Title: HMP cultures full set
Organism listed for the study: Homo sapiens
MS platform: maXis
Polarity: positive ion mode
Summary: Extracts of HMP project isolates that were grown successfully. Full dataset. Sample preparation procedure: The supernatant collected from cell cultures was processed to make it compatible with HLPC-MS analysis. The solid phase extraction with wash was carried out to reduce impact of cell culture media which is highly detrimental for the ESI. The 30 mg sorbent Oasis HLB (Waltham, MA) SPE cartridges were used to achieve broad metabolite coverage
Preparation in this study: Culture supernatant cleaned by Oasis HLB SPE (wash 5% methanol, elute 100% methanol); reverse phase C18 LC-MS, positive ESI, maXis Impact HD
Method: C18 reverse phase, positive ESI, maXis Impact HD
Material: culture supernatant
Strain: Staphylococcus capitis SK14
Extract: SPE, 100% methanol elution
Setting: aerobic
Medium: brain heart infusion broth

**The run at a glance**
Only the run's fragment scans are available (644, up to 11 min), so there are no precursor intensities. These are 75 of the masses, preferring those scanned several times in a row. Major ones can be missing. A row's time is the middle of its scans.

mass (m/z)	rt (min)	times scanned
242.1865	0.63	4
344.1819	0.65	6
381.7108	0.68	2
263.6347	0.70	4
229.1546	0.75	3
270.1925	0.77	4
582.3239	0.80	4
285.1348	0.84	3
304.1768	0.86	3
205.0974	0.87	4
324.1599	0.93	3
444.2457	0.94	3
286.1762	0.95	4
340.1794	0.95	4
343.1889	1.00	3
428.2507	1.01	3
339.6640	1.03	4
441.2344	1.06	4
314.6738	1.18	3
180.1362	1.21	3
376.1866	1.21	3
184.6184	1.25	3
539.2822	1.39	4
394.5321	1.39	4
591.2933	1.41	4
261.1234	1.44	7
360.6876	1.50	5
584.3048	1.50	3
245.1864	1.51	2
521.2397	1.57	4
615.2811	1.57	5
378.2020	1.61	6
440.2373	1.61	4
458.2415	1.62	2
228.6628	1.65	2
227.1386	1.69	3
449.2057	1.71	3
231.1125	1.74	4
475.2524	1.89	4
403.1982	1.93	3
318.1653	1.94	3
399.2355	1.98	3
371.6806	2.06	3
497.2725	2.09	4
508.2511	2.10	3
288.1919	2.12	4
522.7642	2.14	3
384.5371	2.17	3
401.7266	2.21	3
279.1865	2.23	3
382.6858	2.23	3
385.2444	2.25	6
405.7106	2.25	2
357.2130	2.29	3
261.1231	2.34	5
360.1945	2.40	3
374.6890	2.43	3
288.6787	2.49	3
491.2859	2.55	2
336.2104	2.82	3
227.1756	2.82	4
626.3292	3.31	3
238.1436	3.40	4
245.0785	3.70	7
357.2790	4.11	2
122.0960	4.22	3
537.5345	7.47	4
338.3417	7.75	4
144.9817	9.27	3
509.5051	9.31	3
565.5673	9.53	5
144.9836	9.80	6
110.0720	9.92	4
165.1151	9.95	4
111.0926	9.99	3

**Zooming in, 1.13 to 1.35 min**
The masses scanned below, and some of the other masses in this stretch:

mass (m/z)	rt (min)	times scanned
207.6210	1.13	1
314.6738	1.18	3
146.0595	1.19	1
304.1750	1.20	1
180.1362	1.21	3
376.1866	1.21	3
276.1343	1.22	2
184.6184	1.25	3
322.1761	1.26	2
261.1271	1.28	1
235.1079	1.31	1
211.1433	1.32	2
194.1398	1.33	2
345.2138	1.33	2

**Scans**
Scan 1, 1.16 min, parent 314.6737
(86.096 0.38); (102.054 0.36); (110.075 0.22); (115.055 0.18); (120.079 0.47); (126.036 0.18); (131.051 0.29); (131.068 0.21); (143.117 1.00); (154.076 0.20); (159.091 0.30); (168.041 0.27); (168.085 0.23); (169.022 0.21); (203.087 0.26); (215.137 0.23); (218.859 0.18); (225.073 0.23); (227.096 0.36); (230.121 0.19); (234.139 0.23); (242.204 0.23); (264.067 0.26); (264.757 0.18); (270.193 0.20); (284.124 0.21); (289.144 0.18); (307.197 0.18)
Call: Fragments with one fitting formula: 102.054 C4H8NO2+, 86.096 C5H12N+. Commonly read as 86.096 (leucine or isoleucine immonium), though other structures fit. No formula scored well. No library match.

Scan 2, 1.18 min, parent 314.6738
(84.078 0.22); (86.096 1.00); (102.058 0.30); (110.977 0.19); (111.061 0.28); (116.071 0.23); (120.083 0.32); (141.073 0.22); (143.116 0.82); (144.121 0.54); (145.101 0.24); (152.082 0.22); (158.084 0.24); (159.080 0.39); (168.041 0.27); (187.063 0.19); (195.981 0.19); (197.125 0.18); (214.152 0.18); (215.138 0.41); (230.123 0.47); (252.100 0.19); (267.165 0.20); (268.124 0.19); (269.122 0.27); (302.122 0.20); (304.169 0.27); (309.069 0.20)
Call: Fragments with one fitting formula: 86.096 C5H12N+. Commonly read as 86.096 (leucine or isoleucine immonium), though other structures fit. No formula scored well. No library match.

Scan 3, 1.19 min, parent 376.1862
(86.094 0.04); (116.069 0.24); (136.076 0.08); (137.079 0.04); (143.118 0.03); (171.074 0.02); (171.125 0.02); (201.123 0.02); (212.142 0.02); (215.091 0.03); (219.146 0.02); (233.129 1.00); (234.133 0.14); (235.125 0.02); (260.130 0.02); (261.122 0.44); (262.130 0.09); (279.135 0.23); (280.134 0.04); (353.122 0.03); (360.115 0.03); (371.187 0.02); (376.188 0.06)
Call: [M+H]+ of C19H25N3O5; probably Pro-Tyr-Pro, O=C(NC(Cc1ccc(O)cc1)C(=O)N1CCCC1C(=O)O)C1CCCN1 or a near isomer. Confidence 0.72.
Fragment ions: 376.188 = precursor | 280.134 = C18H18NO2+ | 279.135 = C14H19N2O4+ | 261.122 = C14H17N2O3+ | 233.129 = C13H17N2O2+ | 136.076 = C8H10NO+ | 116.069 = C5H10NO2+

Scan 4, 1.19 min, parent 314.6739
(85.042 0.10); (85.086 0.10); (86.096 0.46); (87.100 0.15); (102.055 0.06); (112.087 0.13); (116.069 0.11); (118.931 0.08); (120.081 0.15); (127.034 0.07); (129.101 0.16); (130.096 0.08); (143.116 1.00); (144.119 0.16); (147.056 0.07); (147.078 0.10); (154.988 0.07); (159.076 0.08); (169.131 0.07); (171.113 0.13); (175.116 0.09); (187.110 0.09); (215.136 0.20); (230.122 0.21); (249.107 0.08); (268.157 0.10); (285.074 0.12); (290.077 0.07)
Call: Fragments with one fitting formula: 102.055 C4H8NO2+, 86.096 C5H12N+. Commonly read as 86.096 (leucine or isoleucine immonium), though other structures fit. No formula scored well. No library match.

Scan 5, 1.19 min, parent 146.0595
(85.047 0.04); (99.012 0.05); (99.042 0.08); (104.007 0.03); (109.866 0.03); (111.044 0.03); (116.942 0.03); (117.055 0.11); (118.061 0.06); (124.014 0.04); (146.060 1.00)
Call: Composition C9H8NO+; not identified further. This scan alone may not settle the call.

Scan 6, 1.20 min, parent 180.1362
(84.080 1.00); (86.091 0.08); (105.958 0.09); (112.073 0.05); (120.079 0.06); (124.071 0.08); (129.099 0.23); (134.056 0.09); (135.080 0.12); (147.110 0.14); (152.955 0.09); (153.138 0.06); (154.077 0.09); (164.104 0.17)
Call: Fragments with one fitting formula: 84.080 C5H10N+. Commonly read as 84.080 (lysine or pipecolate immonium), though other structures fit. No formula scored well. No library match.

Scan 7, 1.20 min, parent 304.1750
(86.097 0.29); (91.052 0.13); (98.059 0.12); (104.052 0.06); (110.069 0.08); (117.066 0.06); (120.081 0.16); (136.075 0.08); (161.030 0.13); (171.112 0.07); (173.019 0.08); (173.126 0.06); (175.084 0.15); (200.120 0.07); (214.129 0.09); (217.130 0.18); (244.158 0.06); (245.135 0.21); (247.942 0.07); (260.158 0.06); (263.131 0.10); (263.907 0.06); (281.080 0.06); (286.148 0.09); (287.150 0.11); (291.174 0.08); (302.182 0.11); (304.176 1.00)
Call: Ion formula probably C15H22N5O2+. This scan alone may not settle the call.

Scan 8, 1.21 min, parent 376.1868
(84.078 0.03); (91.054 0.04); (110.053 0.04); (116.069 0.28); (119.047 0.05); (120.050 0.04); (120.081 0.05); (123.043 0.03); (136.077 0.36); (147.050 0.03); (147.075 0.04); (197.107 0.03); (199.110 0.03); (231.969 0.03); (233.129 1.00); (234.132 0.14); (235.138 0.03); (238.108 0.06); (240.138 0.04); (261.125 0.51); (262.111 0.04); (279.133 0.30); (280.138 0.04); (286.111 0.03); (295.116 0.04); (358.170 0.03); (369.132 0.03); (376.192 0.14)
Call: [M+H]+ of C19H25N3O5; probably Pro-Tyr-Pro, O=C(NC(Cc1ccc(O)cc1)C(=O)N1CCCC1C(=O)O)C1CCCN1 or a near isomer. Confidence 0.71.
Fragment ions: 279.133 = C14H19N2O4+ | 261.125 = C17H15N3+• | 238.108 = C12H16NO4+ | 233.129 = C13H17N2O2+ | 120.081 = C8H10N+ | 116.069 = C5H10NO2+

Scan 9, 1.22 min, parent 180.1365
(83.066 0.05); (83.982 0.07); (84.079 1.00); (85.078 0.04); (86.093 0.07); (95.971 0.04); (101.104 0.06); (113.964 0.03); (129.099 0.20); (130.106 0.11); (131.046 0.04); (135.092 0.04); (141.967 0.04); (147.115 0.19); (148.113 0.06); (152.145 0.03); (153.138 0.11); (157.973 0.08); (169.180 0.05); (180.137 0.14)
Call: Fragments with one fitting formula: 84.079 C5H10N+. Commonly read as 84.079 (lysine or pipecolate immonium), though other structures fit. No formula scored well. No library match.

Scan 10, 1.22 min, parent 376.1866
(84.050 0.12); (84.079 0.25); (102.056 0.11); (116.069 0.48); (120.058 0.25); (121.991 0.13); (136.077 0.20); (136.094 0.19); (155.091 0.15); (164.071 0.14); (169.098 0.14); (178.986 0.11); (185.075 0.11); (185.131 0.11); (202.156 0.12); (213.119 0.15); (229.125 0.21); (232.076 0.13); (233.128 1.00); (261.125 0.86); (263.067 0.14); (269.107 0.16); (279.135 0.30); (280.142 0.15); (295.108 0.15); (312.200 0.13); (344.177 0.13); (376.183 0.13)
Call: Ion formula probably C19H26N3O5+. Confidence 0.59.
Fragment ions: 376.183 = precursor | 295.108 = C17H15N2O3+ | 279.135 = C17H17N3O+• | 263.067 = C12H11N2O5+ | 233.128 = C13H17N2O2+ | 232.076 = C16H10NO+ | 185.131 = C14H17+ | 164.071 = C9H10NO2+ | 84.079 = C5H10N+
Ranked candidates for C19H25N3O5 [M+H]+: Pro-Tyr-Pro, O=C(NC(Cc1ccc(O)cc1)C(=O)N1CCCC1C(=O)O)C1CCCN1 0.21 | Tyr-Pro-Pro, NC(Cc1ccc(O)cc1)C(=O)N1CCCC1C(=O)N1CCCC1C(=O)O 0.07 | O=C(NC(Cc1cccc(O)c1)C(=O)N1CCCC1C(=O)O)C1CCCN1 (in silico) 0.04 | O=C(NC(Cc1ccccc1O)C(=O)N1CCCC1C(=O)O)C1CCCN1 (in silico) 0.03 | other 0.65

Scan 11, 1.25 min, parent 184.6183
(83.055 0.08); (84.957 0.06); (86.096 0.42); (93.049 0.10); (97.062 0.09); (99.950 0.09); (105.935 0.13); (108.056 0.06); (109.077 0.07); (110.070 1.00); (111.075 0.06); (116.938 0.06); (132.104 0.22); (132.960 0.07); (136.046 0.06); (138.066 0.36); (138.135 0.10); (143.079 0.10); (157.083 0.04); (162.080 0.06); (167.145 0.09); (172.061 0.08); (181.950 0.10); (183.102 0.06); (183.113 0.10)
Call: No formula scored well. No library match.

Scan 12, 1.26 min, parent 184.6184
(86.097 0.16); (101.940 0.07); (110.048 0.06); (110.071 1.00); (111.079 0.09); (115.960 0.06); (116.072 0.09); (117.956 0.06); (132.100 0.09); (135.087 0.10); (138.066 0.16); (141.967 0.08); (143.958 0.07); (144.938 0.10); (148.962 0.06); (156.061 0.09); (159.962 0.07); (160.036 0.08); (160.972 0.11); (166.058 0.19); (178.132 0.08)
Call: No formula scored well. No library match.

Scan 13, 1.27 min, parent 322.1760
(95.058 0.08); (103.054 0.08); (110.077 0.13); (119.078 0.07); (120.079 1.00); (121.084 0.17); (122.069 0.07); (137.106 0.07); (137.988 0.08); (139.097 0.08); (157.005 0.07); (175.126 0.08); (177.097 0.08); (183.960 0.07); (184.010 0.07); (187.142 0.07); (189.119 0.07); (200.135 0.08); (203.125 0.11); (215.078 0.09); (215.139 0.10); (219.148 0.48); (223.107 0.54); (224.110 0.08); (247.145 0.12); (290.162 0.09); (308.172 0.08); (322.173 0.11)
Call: Composition C16H24N3O4+; not identified further. Confidence 0.99. Likely class: Polypeptides.
Fragment ions: 247.145 = C14H19N2O2+ | 223.107 = C11H15N2O3+ | 219.148 = C13H19N2O+ | 215.139 = C10H19N2O3+ | 137.106 = C8H13N2+ | 103.054 = C8H7+

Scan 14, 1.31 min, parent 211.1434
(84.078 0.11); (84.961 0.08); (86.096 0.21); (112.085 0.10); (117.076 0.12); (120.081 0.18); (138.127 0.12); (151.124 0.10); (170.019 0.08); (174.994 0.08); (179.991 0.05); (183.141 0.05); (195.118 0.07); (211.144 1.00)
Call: Ion C11H19N2O2+, likely [M+H]+ of C11H18N2O2; structure open.

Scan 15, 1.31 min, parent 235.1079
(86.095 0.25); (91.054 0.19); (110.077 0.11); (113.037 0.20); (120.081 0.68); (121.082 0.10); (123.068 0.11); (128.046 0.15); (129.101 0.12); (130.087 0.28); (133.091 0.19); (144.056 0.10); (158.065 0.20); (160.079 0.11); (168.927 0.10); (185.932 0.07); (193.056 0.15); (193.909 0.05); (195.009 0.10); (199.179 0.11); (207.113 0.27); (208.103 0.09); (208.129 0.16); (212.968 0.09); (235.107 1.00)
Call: Ion C12H15N2O3+, likely [M+H]+ of C12H14N2O3; structure open.

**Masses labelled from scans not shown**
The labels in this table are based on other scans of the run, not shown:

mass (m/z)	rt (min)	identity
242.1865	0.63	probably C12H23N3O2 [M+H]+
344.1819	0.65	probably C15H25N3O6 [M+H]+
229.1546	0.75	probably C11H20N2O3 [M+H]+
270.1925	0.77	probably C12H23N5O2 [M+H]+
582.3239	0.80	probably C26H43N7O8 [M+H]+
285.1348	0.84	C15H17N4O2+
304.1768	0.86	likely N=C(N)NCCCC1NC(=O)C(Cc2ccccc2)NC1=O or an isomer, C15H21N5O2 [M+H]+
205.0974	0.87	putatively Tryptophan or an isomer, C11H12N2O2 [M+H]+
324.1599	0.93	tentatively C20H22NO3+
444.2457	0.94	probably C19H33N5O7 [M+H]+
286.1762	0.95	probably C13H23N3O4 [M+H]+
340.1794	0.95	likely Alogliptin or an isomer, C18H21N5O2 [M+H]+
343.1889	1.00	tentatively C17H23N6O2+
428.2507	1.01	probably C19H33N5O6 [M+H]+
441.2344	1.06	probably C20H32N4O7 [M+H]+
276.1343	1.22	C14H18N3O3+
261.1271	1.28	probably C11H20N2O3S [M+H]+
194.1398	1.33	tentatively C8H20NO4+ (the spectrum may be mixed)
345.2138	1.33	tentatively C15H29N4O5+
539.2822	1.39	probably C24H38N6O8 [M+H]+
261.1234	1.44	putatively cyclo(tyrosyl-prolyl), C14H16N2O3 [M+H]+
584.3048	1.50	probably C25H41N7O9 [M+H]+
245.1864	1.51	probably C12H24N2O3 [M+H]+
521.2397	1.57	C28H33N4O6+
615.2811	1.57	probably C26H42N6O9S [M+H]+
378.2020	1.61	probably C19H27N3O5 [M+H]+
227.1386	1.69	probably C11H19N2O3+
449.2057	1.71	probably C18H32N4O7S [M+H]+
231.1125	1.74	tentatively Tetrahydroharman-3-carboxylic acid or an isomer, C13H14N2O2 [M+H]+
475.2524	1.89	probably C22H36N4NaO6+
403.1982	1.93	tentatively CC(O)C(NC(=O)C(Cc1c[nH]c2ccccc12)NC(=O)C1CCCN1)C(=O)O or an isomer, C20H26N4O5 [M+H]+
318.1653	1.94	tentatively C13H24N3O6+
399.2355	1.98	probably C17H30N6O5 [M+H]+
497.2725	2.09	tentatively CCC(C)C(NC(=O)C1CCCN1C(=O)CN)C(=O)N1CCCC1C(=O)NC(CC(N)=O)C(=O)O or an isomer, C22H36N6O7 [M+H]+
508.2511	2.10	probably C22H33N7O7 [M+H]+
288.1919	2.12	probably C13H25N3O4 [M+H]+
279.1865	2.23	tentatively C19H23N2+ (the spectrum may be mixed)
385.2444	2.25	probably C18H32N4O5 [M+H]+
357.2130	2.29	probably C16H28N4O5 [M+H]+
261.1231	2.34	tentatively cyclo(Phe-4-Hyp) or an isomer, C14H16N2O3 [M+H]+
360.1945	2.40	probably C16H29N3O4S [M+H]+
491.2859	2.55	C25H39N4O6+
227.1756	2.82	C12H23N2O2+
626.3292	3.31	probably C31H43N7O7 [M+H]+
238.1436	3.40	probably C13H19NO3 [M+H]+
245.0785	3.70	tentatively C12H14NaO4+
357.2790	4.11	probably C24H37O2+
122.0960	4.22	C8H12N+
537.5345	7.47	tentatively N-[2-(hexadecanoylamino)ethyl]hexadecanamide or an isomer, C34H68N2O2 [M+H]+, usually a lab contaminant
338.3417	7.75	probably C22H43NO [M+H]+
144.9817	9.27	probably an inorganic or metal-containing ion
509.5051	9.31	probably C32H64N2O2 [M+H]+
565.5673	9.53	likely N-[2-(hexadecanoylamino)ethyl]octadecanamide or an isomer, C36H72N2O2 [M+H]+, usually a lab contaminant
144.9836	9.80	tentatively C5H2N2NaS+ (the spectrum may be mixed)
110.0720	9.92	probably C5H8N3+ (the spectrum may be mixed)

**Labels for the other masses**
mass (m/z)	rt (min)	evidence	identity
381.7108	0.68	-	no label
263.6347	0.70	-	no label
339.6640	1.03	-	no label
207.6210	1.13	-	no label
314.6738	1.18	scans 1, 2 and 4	no label
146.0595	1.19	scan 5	probably C9H8NO+
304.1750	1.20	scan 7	tentatively C15H22N5O2+
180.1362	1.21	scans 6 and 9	no label
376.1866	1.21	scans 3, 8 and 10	likely Pro-Tyr-Pro or an isomer, C19H25N3O5 [M+H]+
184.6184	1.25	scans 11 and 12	no label
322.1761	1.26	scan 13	C16H24N3O4+
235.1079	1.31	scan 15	probably C12H14N2O3 [M+H]+
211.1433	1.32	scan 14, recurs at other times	probably C11H18N2O2 [M+H]+ (perhaps background, or a peak's tail)
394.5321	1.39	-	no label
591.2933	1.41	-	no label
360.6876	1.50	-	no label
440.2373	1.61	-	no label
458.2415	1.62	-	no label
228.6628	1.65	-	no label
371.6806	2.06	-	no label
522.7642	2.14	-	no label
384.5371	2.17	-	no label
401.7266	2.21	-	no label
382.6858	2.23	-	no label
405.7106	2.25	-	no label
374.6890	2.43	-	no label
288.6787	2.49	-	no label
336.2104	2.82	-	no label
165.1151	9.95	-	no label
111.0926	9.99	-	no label